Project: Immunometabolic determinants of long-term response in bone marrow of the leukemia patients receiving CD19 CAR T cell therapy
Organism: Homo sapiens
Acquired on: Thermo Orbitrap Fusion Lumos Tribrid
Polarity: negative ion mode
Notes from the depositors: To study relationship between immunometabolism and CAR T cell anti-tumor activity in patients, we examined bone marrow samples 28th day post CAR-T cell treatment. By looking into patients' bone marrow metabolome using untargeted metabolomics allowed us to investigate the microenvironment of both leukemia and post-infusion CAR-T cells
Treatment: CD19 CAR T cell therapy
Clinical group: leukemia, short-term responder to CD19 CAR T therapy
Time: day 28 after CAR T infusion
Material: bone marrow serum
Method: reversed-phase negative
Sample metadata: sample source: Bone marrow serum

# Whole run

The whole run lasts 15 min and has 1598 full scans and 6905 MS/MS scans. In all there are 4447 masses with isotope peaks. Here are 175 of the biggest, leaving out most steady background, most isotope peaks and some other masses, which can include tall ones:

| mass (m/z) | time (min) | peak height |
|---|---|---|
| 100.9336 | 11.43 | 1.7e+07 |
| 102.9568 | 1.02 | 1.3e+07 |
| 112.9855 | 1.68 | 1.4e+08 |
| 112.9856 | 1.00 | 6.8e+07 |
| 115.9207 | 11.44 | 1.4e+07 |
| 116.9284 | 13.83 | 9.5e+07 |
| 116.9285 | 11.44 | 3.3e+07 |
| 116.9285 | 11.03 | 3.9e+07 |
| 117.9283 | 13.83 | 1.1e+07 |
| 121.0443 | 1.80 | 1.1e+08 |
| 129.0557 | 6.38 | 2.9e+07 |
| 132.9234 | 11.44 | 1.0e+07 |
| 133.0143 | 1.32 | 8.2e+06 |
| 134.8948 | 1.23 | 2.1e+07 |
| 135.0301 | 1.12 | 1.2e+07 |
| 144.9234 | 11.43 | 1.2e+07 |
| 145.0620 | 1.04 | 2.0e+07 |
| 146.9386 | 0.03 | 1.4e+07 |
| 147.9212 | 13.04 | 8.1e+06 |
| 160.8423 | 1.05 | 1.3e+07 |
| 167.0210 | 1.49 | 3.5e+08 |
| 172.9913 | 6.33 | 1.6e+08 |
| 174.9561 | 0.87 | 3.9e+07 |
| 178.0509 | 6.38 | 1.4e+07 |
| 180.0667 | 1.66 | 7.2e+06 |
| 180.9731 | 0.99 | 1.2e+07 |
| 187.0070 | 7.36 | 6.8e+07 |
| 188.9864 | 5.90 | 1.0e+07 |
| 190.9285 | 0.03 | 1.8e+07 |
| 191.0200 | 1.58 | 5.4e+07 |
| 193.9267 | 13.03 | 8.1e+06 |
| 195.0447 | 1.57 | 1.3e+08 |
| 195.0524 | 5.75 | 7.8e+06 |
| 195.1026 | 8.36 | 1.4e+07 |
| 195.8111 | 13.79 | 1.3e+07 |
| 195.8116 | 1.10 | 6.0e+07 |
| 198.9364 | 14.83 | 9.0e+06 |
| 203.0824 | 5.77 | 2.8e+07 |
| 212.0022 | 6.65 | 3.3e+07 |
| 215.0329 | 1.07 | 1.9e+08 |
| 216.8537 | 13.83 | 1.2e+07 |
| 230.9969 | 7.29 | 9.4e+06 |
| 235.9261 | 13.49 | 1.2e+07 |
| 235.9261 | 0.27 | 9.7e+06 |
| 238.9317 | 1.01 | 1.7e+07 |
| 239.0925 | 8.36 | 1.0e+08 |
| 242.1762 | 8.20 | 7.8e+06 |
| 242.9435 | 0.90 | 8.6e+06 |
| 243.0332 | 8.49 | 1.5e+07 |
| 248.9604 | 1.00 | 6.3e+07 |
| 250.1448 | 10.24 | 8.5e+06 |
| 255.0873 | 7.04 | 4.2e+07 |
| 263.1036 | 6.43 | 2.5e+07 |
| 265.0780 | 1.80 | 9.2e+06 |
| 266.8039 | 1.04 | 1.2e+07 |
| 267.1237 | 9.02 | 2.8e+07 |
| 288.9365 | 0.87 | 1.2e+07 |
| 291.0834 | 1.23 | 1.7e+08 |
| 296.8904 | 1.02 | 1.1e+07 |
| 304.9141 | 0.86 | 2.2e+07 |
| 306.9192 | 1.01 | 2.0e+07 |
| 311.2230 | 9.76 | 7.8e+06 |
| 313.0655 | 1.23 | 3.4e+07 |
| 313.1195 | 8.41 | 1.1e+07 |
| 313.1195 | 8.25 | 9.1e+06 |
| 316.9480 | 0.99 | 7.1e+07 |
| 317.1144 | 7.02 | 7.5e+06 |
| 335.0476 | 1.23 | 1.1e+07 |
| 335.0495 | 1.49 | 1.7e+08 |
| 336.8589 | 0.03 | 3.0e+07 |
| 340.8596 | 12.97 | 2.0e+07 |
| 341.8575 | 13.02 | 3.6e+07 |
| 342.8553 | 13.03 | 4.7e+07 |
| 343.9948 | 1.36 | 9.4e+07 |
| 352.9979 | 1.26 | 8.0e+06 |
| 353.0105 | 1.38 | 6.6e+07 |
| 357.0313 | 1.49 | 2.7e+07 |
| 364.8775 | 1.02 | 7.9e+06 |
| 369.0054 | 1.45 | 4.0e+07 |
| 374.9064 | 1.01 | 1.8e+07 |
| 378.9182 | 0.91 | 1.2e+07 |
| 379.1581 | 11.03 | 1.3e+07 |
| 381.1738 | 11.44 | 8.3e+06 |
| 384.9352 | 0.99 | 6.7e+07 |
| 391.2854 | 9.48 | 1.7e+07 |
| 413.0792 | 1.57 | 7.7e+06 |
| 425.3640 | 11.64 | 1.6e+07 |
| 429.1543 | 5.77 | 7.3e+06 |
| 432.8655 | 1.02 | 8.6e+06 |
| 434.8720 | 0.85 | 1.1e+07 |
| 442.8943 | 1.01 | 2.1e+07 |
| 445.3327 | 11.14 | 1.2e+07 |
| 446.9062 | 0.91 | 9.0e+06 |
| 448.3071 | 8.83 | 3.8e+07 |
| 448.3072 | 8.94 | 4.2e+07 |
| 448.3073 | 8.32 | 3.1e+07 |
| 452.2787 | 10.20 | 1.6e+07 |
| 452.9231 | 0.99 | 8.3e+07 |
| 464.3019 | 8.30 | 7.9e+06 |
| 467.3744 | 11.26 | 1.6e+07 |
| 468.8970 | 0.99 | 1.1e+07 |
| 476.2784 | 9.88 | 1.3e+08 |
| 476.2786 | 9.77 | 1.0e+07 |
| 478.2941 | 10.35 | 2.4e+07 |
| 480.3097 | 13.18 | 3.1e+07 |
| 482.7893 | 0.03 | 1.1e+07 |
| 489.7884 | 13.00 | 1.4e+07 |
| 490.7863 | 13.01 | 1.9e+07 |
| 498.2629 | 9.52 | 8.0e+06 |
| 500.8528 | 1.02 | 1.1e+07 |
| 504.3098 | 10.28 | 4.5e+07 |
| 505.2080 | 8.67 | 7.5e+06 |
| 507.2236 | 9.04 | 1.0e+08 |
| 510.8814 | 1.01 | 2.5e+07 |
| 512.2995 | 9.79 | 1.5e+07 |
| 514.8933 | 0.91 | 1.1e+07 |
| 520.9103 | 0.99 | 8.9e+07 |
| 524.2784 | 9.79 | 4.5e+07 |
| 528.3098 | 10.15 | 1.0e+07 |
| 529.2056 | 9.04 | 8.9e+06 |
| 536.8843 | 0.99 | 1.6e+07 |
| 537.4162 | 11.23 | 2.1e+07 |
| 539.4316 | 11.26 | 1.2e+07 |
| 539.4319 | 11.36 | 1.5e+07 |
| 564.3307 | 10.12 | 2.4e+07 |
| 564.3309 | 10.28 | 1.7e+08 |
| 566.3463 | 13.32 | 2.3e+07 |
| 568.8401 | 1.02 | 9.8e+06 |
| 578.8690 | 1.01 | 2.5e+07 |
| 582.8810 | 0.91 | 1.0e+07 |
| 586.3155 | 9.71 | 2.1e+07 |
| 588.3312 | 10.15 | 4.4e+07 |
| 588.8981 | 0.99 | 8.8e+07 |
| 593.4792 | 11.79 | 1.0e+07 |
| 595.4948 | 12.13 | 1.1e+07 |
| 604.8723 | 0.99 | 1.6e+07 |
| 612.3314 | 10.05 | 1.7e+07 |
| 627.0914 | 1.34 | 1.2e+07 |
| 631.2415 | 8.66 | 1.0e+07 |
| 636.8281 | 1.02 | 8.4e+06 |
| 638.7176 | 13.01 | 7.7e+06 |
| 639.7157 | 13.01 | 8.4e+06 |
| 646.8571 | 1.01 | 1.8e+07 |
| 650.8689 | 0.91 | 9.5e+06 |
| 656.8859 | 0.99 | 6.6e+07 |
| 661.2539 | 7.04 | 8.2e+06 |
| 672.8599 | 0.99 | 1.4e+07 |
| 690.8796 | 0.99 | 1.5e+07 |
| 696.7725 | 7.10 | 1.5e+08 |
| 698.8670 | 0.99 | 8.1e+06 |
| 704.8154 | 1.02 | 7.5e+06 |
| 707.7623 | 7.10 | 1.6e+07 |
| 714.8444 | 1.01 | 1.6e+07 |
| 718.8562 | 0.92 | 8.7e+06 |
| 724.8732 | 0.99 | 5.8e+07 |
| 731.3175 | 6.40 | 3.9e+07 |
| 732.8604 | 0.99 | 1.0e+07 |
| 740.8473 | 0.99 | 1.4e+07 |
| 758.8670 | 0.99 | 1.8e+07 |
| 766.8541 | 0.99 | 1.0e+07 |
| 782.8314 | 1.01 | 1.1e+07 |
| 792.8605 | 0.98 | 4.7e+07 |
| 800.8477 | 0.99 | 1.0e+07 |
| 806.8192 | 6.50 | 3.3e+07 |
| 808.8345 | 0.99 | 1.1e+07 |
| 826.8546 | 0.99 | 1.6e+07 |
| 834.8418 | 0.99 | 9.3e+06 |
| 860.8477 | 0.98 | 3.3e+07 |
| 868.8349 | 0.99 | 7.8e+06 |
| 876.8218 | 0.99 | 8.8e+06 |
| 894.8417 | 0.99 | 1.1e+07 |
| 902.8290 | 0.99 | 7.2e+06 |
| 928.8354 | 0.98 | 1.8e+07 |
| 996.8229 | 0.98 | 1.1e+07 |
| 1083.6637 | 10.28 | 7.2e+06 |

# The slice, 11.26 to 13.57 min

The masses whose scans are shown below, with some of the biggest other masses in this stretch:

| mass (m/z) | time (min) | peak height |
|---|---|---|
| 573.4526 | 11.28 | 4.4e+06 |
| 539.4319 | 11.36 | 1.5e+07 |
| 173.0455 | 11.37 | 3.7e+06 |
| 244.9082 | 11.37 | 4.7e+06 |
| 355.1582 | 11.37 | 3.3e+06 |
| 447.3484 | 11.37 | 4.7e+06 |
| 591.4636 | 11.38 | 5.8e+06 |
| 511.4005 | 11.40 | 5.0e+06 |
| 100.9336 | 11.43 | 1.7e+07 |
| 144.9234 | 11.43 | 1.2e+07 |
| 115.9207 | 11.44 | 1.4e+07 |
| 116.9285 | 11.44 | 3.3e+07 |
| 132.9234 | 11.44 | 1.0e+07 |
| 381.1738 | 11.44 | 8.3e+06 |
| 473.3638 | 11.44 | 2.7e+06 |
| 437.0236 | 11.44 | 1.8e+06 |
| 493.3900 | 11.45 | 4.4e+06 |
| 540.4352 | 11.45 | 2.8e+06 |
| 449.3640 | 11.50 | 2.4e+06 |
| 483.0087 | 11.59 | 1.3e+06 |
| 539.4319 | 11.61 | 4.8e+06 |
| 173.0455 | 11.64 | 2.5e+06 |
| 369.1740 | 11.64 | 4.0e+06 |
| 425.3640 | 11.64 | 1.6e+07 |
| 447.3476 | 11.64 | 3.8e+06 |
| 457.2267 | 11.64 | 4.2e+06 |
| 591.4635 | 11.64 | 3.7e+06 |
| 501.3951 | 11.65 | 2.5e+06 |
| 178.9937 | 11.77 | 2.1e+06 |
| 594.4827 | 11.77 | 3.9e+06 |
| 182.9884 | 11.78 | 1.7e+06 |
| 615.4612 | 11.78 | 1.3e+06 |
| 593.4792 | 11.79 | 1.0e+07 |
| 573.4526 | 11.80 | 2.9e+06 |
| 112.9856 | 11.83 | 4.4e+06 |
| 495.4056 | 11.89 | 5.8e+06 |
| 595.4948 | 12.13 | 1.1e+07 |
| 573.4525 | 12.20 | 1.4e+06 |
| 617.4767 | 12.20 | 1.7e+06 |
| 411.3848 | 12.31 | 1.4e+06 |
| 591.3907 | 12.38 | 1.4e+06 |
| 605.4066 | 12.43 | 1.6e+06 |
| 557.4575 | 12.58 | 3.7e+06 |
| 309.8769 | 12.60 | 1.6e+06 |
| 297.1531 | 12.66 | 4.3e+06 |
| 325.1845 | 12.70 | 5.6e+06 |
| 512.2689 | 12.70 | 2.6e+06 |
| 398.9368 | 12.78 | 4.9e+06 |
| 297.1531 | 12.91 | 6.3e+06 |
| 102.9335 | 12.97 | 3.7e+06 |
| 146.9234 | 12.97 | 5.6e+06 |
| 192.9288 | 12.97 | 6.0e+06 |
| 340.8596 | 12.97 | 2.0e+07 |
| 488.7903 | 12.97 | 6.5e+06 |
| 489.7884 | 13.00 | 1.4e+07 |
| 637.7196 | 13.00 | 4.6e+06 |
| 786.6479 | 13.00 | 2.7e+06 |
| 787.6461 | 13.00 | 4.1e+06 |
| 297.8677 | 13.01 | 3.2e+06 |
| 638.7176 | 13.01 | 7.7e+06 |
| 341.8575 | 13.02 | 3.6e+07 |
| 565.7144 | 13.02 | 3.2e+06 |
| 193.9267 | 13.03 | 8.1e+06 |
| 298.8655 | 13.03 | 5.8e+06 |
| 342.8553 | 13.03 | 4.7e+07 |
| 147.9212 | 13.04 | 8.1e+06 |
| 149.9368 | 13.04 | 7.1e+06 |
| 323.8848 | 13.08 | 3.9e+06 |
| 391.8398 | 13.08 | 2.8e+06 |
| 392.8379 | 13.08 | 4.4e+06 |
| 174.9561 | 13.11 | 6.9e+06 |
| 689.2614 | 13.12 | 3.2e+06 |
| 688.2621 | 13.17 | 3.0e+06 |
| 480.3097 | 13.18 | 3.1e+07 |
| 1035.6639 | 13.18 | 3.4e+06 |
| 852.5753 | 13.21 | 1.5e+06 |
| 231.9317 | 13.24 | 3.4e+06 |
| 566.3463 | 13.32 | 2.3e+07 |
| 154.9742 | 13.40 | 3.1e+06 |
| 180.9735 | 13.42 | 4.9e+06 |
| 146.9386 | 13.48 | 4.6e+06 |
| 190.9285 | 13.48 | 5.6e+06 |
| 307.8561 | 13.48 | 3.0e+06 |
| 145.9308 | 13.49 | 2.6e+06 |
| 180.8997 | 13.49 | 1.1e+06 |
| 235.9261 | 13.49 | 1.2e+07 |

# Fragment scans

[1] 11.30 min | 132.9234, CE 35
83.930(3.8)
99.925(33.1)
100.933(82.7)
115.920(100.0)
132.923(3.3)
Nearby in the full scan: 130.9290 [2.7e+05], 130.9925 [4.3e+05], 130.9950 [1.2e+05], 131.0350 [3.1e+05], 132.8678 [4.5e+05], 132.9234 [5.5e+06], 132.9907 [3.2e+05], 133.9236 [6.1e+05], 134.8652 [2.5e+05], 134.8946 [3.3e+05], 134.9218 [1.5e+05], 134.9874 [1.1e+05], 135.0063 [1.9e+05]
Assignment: Likely inorganic or metal-containing ion. Confidence 0.80.

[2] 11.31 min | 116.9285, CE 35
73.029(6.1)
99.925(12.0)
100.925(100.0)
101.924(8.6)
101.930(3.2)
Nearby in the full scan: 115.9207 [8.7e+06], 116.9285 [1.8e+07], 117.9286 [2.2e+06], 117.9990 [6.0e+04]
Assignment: Likely inorganic or metal-containing ion. Confidence 0.80.

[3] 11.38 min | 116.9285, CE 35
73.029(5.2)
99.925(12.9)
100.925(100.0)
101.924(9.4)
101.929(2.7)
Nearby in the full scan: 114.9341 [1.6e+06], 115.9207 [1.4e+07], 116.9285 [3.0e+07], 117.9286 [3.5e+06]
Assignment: Likely inorganic or metal-containing ion. Confidence 0.80.

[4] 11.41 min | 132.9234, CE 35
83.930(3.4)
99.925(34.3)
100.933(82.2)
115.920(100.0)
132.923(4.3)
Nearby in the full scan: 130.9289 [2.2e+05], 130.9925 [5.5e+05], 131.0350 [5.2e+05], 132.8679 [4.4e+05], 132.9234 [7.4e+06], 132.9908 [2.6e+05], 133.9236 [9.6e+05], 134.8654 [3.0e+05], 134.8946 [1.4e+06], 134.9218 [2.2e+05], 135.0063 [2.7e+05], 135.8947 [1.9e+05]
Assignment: Likely inorganic or metal-containing ion. Confidence 0.80.

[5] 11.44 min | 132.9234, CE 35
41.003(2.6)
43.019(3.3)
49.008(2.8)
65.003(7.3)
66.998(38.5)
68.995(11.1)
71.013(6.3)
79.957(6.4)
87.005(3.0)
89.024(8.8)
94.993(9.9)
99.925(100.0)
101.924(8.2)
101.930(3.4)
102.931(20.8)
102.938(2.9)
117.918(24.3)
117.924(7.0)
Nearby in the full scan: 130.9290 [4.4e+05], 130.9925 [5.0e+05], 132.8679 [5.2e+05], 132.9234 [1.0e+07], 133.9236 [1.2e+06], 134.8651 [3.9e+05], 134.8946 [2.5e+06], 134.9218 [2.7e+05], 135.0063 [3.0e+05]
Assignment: Likely inorganic or metal-containing ion. This scan alone may not settle the call. Confidence 0.78.

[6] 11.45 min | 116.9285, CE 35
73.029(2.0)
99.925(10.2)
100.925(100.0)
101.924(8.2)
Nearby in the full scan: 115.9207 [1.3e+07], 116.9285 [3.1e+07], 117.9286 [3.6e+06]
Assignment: Likely inorganic or metal-containing ion. Confidence 0.80.

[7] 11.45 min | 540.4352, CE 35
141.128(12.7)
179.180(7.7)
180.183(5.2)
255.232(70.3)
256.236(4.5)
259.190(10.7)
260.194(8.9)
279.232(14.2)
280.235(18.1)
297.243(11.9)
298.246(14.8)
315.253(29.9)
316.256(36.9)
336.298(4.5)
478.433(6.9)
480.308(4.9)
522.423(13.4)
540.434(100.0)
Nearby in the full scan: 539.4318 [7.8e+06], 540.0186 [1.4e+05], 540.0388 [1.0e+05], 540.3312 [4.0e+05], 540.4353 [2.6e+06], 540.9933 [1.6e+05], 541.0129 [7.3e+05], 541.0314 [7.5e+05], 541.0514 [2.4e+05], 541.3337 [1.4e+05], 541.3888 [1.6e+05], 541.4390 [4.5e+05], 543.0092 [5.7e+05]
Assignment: Ion formula C32H59O6-; adduct and structure open. What was isolated is the M+1 isotope of that ion. Confidence 0.92.

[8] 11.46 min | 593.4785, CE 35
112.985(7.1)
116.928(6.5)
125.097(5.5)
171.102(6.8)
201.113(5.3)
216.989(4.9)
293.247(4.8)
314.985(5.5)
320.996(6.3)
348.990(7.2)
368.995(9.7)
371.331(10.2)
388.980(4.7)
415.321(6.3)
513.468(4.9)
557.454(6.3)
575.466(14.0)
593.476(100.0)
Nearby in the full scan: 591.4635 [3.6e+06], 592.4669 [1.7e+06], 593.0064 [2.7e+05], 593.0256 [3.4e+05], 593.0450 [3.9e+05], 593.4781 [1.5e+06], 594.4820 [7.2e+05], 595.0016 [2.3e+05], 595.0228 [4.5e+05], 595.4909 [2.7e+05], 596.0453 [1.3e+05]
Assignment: Tentative composition C36H65O6-.

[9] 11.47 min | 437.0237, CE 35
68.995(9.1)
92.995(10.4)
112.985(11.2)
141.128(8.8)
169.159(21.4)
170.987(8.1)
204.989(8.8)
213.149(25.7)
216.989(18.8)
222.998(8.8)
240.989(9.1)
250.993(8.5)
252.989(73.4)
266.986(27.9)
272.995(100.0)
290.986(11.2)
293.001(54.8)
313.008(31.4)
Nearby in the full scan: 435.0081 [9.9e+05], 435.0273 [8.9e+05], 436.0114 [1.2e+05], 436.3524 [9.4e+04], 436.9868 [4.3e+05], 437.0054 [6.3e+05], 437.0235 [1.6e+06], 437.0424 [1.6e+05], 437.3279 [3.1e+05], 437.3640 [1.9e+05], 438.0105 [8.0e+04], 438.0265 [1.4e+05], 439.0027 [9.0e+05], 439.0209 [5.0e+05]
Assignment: No formula scored well. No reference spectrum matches. The spectrum may be mixed.

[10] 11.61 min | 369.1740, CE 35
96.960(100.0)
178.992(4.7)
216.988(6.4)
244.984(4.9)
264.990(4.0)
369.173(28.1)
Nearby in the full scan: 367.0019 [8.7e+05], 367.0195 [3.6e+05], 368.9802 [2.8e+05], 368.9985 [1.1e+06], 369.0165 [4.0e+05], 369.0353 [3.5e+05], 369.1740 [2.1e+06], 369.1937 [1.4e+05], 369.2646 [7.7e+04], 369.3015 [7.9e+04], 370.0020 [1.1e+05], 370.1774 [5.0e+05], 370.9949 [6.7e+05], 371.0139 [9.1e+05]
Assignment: Tentatively epiandrosterone sulfate, CC12CCC3C(CCC4CC(OS(=O)(=O)O)CCC43C)C1CCC2=O or a related isomer (C19H30O5S, [M-H]-). Confidence 0.59. The spectrum may be mixed.
Annotated peaks: m/z 369.173 precursor; m/z 96.960 HO4S-
Ranked candidates for C19H30O5S [M-H]-: epiandrosterone sulfate, CC12CCC3C(CCC4CC(OS(=O)(=O)O)CCC43C)C1CCC2=O: 50%; 4-androsten-3beta,17beta-diol 17-sulfate, CC12CCC(O)C=C1CCC1C2CCC2(C)C(OS(=O)(=O)O)CCC12: 7%; CC12CCCCC1=CCC1C2CCC2(C(O)OS(=O)(=O)O)CCCC12: 5%; other: 38%

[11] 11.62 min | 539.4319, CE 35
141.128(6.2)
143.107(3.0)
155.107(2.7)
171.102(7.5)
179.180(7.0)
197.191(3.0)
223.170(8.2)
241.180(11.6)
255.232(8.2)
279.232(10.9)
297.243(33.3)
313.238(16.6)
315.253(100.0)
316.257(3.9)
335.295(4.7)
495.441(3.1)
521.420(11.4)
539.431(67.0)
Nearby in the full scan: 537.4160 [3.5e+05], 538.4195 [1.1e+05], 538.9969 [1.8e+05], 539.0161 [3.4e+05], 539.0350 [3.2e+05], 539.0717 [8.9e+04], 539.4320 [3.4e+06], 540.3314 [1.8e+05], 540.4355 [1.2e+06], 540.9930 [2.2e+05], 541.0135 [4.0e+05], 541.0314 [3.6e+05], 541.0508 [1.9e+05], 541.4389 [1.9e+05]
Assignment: Likely formula C32H60O6 ([M-H]-, ion C32H59O6-).

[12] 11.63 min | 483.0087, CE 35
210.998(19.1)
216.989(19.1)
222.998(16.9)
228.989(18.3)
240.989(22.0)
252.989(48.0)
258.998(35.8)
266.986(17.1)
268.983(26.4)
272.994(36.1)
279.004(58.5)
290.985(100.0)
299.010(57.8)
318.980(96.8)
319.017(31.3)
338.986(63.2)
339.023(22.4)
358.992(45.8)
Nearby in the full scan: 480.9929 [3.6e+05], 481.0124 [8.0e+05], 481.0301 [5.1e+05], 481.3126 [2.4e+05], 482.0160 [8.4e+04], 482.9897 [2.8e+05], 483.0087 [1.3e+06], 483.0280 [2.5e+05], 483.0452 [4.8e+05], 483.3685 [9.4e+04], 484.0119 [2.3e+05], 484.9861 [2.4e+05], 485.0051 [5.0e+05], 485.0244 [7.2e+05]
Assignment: No formula scored well. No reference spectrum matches.

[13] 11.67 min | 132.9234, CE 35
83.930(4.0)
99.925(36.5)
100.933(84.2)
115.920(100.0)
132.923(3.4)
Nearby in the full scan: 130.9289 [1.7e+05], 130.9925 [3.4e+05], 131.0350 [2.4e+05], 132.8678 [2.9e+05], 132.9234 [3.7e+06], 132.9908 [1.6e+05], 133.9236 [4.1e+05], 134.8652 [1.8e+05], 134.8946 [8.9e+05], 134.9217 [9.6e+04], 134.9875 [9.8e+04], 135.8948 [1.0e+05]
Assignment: Likely inorganic or metal-containing ion. Confidence 0.80.

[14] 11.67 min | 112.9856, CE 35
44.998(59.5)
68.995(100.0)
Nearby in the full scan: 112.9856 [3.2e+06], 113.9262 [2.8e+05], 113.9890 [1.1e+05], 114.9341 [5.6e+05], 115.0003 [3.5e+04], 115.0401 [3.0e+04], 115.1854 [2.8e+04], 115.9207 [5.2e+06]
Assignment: Ion formula C2F3O2-; adduct and structure open. May be an in-source fragment. Confidence 0.98.
Annotated peaks: m/z 68.995 CF3-

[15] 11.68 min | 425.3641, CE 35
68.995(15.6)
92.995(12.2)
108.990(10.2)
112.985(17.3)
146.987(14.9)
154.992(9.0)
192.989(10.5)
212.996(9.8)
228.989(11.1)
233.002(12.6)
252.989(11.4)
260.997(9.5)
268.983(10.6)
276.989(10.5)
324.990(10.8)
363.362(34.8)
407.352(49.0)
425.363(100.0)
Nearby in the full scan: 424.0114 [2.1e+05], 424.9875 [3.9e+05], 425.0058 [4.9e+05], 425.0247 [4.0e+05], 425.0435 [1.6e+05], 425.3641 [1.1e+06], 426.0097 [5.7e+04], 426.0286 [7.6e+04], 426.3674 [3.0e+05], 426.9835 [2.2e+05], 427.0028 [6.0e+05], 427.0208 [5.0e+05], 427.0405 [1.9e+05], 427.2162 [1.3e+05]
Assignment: Tentative composition C26H49O4-. The spectrum may be mixed.

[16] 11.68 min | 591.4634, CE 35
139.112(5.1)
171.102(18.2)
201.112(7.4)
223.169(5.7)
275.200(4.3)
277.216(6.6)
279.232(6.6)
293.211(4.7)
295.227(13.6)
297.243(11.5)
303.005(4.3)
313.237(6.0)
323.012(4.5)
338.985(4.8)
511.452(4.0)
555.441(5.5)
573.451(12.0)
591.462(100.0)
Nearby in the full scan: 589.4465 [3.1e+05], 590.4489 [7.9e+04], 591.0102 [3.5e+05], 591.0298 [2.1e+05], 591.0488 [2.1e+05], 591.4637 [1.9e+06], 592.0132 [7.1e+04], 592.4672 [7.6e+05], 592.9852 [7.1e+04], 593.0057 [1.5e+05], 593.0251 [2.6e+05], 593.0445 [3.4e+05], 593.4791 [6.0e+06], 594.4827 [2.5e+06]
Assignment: Ion formula C36H63O6-; adduct and structure open. Confidence 0.97.
Annotated peaks: m/z 591.462 precursor; m/z 573.451 C36H61O5-; m/z 313.237 C18H33O4-; m/z 297.243 C18H33O3-; m/z 295.227 C18H31O3-; m/z 293.211 C18H29O3-; m/z 279.232 C18H31O2-; m/z 277.216 C18H29O2-; m/z 275.200 C18H27O2-; m/z 223.169 C14H23O2-; m/z 201.112 C10H17O4-; m/z 171.102 C9H15O3-; m/z 139.112 C9H15O-

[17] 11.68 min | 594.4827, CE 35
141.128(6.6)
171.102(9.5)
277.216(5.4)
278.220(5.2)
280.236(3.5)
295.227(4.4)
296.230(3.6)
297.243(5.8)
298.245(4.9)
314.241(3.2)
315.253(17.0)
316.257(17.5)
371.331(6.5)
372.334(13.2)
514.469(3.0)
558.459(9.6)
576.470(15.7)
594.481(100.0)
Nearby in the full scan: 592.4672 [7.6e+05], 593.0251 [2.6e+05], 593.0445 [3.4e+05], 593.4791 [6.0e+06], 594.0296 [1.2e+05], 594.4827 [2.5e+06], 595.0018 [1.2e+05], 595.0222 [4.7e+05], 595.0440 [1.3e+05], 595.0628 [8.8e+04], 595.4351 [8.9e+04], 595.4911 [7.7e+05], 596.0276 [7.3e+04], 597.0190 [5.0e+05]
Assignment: Ion formula C36H65O6-; adduct and structure open. What was isolated is the M+1 isotope of that ion.

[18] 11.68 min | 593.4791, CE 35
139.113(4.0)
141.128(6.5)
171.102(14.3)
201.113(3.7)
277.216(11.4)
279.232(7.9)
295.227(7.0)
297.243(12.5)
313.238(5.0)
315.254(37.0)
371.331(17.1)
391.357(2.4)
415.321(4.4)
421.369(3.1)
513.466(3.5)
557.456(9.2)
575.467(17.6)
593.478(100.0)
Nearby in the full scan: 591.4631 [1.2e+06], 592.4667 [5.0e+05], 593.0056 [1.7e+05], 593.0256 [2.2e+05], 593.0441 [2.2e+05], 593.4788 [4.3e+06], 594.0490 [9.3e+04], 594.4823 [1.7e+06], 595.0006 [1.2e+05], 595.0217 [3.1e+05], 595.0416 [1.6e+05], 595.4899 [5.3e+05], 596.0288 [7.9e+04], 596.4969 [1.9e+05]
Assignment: Likely formula C36H66O6 ([M-H]-, ion C36H65O6-).

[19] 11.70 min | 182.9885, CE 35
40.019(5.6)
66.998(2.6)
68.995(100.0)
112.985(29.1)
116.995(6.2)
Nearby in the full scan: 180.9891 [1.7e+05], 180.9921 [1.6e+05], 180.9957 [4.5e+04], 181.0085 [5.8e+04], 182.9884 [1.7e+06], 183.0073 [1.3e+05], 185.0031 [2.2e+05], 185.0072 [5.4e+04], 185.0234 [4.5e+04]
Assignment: Ion formula C3HF6O2-; adduct and structure open. Confidence 0.92.
Annotated peaks: m/z 112.985 C2F3O2-; m/z 68.995 CF3-

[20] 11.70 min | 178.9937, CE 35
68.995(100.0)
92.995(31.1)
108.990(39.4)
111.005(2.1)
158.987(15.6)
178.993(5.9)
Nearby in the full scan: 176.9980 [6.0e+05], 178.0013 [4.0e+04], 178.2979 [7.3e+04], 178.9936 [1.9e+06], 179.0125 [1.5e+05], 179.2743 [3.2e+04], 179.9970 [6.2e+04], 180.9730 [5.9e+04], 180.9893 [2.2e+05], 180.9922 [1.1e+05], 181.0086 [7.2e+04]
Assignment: Ion formula C4HF6O-; adduct and structure open. Confidence 0.98.
Annotated peaks: m/z 178.993 precursor; m/z 158.987 C4F5O-; m/z 108.990 C3F3O-; m/z 92.995 C3F3-; m/z 68.995 CF3-

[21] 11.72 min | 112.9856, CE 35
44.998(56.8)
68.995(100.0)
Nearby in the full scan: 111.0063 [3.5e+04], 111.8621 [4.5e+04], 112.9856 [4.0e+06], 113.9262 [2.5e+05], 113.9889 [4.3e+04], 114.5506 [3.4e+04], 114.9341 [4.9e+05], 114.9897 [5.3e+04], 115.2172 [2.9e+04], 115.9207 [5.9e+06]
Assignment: Ion formula C2F3O2-; adduct and structure open. May be an in-source fragment. Confidence 0.98.
Annotated peaks: m/z 68.995 CF3-

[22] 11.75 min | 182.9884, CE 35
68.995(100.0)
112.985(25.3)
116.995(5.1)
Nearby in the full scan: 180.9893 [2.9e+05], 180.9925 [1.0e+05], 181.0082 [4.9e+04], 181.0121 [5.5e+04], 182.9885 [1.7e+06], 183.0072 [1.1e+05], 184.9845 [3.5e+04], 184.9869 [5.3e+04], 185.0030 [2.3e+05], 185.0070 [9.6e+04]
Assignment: Ion formula C3HF6O2-; adduct and structure open. Confidence 0.92.
Annotated peaks: m/z 112.985 C2F3O2-; m/z 68.995 CF3-

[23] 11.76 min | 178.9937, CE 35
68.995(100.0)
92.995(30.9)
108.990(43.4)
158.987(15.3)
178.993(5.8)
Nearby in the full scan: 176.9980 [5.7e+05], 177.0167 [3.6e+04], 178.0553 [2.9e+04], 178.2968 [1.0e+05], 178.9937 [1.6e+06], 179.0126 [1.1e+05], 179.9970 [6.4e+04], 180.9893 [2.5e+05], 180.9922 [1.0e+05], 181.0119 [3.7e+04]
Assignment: Ion formula C4HF6O-; adduct and structure open. Confidence 0.98.
Annotated peaks: m/z 178.993 precursor; m/z 158.987 C4F5O-; m/z 108.990 C3F3O-; m/z 92.995 C3F3-; m/z 68.995 CF3-

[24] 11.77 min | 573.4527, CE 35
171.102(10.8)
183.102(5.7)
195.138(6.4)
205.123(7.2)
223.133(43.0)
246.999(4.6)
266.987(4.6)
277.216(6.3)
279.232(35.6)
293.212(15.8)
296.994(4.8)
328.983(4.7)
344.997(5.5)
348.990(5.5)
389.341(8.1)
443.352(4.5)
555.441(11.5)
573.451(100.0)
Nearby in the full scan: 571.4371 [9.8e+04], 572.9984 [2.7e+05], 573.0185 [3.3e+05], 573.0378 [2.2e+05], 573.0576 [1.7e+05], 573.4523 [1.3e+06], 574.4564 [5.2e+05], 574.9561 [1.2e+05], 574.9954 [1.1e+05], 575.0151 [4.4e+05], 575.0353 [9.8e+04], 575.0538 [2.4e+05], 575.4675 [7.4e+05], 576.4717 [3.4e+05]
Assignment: Ion formula C36H61O5-; adduct and structure open. Confidence 0.91.
Annotated peaks: m/z 573.451 precursor; m/z 389.341 C26H45O2-; m/z 293.212 C18H29O3-; m/z 279.232 C18H31O2-; m/z 277.216 C18H29O2-; m/z 223.133 C13H19O3-; m/z 205.123 C13H17O2-; m/z 195.138 C12H19O2-; m/z 183.102 C10H15O3-; m/z 171.102 C9H15O3-

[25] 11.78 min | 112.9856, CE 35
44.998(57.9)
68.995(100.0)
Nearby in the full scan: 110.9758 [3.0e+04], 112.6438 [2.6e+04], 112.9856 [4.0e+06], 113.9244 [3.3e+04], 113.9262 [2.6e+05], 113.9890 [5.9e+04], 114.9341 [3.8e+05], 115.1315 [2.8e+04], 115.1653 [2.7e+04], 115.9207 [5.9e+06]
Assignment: Ion formula C2F3O2-; adduct and structure open. May be an in-source fragment. Confidence 0.98.
Annotated peaks: m/z 68.995 CF3-

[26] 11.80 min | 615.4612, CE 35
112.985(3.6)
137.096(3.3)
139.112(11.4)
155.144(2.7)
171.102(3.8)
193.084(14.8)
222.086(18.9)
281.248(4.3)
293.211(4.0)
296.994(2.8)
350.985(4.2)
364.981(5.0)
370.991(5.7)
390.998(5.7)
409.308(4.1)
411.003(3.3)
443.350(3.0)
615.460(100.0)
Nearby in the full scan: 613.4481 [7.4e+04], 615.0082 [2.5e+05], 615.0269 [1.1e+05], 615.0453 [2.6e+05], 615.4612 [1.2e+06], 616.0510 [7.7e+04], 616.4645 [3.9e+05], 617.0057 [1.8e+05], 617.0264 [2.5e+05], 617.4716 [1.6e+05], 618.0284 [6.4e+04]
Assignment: Elutes with scan 18, and together they fit one molecule, C36H66O6, as [M-H]- there and [M+Na-2H]- here. That would make the ion C36H64NaO6-.
Annotated peaks: m/z 615.460 precursor; m/z 443.350 C29H47O3-; m/z 293.211 C18H29O3-; m/z 281.248 C18H33O2-; m/z 193.084 C9H14NaO3-; m/z 171.102 C9H15O3-; m/z 155.144 C10H19O-; m/z 139.112 C9H15O-; m/z 137.096 C9H13O-; m/z 112.985 C2H2NaO4-

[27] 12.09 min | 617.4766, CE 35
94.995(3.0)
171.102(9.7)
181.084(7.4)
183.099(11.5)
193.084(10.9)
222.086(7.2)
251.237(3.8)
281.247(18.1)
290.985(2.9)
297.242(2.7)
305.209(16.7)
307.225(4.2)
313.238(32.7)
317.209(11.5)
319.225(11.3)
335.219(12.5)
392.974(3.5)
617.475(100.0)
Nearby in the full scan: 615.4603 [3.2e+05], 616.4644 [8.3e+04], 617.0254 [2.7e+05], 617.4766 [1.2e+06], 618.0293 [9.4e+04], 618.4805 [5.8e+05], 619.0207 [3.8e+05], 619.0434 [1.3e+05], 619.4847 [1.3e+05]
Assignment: Likely formula C36H68O6 ([M+Na-2H]-, ion C36H66NaO6-). Another ion of the same compound would help confirm this. Confidence 0.91.
Annotated peaks: m/z 617.475 precursor; m/z 335.219 C18H32NaO4-; m/z 319.225 C18H32NaO3-; m/z 317.209 C18H30NaO3-; m/z 313.238 C18H33O4-; m/z 307.225 C17H32NaO3-; m/z 305.209 C17H30NaO3-; m/z 297.242 C18H33O3-; m/z 281.247 C18H33O2-; m/z 251.237 C17H31O-; m/z 193.084 C9H14NaO3-; m/z 183.099 C8H16NaO3-; m/z 181.084 C8H14NaO3-; m/z 171.102 C9H15O3-

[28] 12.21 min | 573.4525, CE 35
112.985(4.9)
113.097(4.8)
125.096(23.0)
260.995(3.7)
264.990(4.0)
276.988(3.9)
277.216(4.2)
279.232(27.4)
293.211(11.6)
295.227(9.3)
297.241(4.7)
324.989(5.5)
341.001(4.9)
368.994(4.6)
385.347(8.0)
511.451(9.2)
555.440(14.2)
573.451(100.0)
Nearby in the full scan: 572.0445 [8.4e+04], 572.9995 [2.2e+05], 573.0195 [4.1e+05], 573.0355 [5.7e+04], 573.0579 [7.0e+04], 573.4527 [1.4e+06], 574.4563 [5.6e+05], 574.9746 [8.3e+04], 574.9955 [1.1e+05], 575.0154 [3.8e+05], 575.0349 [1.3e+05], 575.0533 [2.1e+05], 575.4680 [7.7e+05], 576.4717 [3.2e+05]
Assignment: Ion formula C36H61O5-; adduct and structure open. Confidence 0.93.
Annotated peaks: m/z 573.451 precursor; m/z 555.440 C36H59O4-; m/z 511.451 C35H59O2-; m/z 297.241 C18H33O3-; m/z 295.227 C18H31O3-; m/z 293.211 C18H29O3-; m/z 279.232 C18H31O2-; m/z 277.216 C18H29O2-; m/z 125.096 C8H13O-; m/z 113.097 C7H13O-

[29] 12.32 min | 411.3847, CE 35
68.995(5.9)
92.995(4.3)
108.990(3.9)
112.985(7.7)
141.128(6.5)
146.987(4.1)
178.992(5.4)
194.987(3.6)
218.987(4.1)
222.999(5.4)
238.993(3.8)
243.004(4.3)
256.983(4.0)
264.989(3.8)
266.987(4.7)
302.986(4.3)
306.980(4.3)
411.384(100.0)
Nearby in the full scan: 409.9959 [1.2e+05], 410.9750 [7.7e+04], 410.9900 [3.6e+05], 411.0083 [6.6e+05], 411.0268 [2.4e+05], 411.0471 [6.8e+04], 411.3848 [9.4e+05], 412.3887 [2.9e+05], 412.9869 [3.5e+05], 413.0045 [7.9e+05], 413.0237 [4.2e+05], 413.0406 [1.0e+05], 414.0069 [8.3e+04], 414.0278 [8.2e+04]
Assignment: Tentative composition C26H51O3-. The spectrum may be mixed.

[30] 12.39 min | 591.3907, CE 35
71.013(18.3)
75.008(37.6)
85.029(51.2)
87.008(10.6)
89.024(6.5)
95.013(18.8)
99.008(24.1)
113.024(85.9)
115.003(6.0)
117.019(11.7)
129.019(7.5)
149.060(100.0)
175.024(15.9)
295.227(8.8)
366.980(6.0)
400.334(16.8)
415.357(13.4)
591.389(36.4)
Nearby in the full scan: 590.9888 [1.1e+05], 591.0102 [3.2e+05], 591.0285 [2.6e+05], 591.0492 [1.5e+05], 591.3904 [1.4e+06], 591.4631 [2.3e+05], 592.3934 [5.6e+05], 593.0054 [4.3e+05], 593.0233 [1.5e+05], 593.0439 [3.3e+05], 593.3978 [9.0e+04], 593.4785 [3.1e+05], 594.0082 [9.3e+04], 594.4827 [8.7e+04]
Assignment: Likely formula C34H56O8 ([M-H]-, ion C34H55O8-). Confidence 0.95.
Annotated peaks: m/z 591.389 precursor; m/z 415.357 C28H47O2-; m/z 400.334 C27H44O2-•; m/z 295.227 C18H31O3-; m/z 175.024 C6H7O6-; m/z 149.060 C9H9O2-; m/z 129.019 C5H5O4-; m/z 117.019 C4H5O4-; m/z 115.003 C4H3O4-; m/z 113.024 C5H5O3-; m/z 99.008 C4H3O3-; m/z 95.013 C5H3O2-; m/z 89.024 C3H5O3-; m/z 87.008 C3H3O3-; m/z 85.029 C4H5O2-; m/z 75.008 C2H3O3-; m/z 71.013 C3H3O2-
Ranked candidates for C34H56O8 [M-H]-: Cc1c(OC2OC(C(=O)O)C(O)C(O)C2O)cc2c(c1C)OC(C)(CCCC(C)CCCC(C)CCCC(C)C)CC2 (in silico): 15%; other: 85%

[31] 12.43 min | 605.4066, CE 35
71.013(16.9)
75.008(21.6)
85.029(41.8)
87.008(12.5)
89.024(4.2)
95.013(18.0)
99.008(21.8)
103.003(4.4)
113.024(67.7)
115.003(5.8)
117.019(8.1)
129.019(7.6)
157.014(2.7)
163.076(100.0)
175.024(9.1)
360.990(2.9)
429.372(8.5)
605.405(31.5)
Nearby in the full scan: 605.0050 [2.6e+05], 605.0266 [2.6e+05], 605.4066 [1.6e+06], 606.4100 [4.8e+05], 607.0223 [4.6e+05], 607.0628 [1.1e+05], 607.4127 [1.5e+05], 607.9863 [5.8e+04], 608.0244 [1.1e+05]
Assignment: Likely formula C35H58O8 ([M-H]-, ion C35H57O8-). Confidence 0.97.
Annotated peaks: m/z 605.405 precursor; m/z 429.372 C29H49O2-; m/z 175.024 C6H7O6-; m/z 163.076 C10H11O2-; m/z 129.019 C5H5O4-; m/z 117.019 C4H5O4-; m/z 115.003 C4H3O4-; m/z 113.024 C5H5O3-; m/z 103.003 C3H3O4-; m/z 99.008 C4H3O3-; m/z 95.013 C5H3O2-; m/z 89.024 C3H5O3-; m/z 87.008 C3H3O3-; m/z 85.029 C4H5O2-; m/z 75.008 C2H3O3-; m/z 71.013 C3H3O2-
Ranked candidates for C35H58O8 [M-H]-: Cc1c(C)c2c(c(C)c1OC1OC(C(=O)O)C(O)C(O)C1O)CCC(C)(CCCC(C)CCCC(C)CCCC(C)C)O2 (in silico): 19%; other: 81%

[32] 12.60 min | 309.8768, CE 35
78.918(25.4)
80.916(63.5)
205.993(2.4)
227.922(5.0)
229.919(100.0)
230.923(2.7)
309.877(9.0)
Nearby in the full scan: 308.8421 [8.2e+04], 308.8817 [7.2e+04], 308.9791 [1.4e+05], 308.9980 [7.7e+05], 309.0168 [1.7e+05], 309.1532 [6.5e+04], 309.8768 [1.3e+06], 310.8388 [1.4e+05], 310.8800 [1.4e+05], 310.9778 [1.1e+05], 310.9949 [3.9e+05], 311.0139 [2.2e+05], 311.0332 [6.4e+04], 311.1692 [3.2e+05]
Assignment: Likely inorganic or metal-containing ion. Confidence 0.80.

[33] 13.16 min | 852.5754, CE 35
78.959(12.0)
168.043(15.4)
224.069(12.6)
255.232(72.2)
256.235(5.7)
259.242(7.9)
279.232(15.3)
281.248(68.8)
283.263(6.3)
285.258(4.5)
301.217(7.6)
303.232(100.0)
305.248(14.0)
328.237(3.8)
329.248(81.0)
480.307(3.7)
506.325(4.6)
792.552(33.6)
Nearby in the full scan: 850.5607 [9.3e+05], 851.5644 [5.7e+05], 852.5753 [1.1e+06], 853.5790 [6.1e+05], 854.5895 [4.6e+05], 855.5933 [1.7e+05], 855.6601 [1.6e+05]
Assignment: Ion formula C45H84NNaO10P-; adduct and structure open. Another ion of the same compound would help confirm this. Confidence 0.91.
Annotated peaks: m/z 792.552 C45H79NO8P-; m/z 305.248 C20H33O2-; m/z 301.217 C20H29O2-; m/z 283.263 C18H35O2-; m/z 281.248 C18H33O2-; m/z 279.232 C18H31O2-; m/z 259.242 C19H31-; m/z 255.232 C16H31O2-; m/z 78.959 O3P-

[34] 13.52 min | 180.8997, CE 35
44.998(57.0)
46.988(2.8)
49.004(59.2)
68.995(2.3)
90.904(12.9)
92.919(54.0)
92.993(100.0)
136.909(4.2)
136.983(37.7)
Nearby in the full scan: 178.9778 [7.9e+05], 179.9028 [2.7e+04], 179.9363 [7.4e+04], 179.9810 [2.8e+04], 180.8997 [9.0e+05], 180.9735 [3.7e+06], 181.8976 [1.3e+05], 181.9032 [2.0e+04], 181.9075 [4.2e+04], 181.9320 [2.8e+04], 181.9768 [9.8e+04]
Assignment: Likely inorganic or metal-containing ion. Confidence 0.80. The spectrum may be mixed.

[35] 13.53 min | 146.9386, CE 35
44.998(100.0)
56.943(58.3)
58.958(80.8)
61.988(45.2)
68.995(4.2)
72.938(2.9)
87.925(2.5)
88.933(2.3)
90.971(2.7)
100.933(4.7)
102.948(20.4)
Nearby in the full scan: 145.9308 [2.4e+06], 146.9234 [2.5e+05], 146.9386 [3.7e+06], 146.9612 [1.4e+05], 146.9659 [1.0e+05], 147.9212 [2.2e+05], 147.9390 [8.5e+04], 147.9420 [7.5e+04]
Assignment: Likely inorganic or metal-containing ion. Confidence 0.80.

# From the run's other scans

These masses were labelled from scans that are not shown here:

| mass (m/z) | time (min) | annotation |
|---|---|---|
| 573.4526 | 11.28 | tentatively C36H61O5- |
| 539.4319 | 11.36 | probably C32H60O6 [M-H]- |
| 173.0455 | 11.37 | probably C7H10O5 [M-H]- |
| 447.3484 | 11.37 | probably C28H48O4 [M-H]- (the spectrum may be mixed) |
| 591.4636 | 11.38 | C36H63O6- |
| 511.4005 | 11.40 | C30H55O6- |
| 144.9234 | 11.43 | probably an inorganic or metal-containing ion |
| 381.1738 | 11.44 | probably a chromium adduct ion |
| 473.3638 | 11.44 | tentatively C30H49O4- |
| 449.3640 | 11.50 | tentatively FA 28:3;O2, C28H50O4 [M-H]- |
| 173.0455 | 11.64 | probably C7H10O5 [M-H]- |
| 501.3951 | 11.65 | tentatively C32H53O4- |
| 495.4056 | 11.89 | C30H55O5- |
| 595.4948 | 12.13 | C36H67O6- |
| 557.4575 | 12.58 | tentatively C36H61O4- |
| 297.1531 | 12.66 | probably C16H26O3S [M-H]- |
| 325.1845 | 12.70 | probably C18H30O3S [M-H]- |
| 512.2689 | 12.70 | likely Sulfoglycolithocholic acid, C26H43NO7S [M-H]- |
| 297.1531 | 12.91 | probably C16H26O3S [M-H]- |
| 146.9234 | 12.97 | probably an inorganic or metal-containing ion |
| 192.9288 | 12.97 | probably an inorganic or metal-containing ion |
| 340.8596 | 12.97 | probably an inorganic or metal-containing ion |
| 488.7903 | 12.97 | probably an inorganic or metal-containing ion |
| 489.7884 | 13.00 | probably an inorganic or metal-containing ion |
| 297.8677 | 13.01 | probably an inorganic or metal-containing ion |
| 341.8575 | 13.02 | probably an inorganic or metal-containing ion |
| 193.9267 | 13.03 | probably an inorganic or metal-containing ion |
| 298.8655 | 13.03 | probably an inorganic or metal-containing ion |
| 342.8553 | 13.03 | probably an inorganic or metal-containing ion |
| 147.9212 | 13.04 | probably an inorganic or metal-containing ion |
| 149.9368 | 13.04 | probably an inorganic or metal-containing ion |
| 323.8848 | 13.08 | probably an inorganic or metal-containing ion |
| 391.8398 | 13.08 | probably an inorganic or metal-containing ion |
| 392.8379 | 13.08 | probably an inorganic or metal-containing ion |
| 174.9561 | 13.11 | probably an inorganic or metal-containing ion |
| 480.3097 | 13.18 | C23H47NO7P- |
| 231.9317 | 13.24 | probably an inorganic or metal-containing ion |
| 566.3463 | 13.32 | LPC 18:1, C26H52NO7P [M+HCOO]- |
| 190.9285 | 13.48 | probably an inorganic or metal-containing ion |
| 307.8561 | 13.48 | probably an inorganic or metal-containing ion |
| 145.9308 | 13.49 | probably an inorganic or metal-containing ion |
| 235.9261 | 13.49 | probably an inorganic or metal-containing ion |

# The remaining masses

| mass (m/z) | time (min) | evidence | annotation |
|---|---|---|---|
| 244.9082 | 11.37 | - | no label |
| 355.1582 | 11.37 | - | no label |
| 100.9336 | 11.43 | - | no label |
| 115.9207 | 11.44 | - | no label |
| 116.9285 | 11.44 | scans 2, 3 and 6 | probably an inorganic or metal-containing ion |
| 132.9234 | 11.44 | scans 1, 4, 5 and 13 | probably an inorganic or metal-containing ion |
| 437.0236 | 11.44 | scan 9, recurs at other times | no label (perhaps background, or a peak's tail) |
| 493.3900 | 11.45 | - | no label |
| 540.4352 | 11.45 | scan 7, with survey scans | probably an isotope peak of 539.4318 |
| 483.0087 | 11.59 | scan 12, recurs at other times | no label (perhaps background, or a peak's tail) |
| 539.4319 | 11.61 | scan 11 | probably C32H60O6 [M-H]- |
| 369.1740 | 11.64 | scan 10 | tentatively epiandrosterone sulfate or an isomer, C19H30O5S [M-H]- (the spectrum may be mixed) |
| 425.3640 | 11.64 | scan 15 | tentatively C26H49O4- (the spectrum may be mixed) |
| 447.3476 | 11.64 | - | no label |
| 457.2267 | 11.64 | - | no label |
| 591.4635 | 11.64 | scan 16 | C36H63O6- |
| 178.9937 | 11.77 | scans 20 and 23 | C4HF6O- |
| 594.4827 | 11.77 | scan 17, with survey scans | probably an isotope peak of 593.4792 |
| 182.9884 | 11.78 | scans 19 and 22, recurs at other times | C3HF6O2- (perhaps background, or a peak's tail) |
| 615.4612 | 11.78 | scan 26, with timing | probably [M+Na-2H]- of the molecule that gives 593.4792 (C36H66O6) |
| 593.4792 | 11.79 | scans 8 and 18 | probably C36H66O6 [M-H]- |
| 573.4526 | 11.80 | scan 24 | C36H61O5- |
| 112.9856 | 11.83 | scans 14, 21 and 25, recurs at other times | C2F3O2- (perhaps background, or a peak's tail) |
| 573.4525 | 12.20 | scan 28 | C36H61O5- |
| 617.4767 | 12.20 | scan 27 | probably C36H68O6 [M+Na-2H]- |
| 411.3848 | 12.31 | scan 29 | tentatively C26H51O3- (the spectrum may be mixed) |
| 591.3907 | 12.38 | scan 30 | probably C34H56O8 [M-H]- |
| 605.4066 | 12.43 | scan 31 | probably C35H58O8 [M-H]- |
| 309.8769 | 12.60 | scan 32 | probably an inorganic or metal-containing ion |
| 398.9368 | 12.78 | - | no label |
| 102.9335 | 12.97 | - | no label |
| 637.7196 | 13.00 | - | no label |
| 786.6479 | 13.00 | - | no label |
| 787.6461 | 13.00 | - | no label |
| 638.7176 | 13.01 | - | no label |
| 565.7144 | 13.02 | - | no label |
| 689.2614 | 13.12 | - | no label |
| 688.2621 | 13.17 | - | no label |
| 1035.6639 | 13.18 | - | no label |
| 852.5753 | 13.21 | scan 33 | probably C45H84NNaO10P- |
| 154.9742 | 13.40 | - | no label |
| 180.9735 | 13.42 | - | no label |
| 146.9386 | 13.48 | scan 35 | probably an inorganic or metal-containing ion |
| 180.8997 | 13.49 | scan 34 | probably an inorganic or metal-containing ion |

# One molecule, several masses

- At 11.79 min, 2 masses probably come from one molecule, C36H66O6: 593.4792 [M-H]- and 615.4612 [M+Na-2H]-.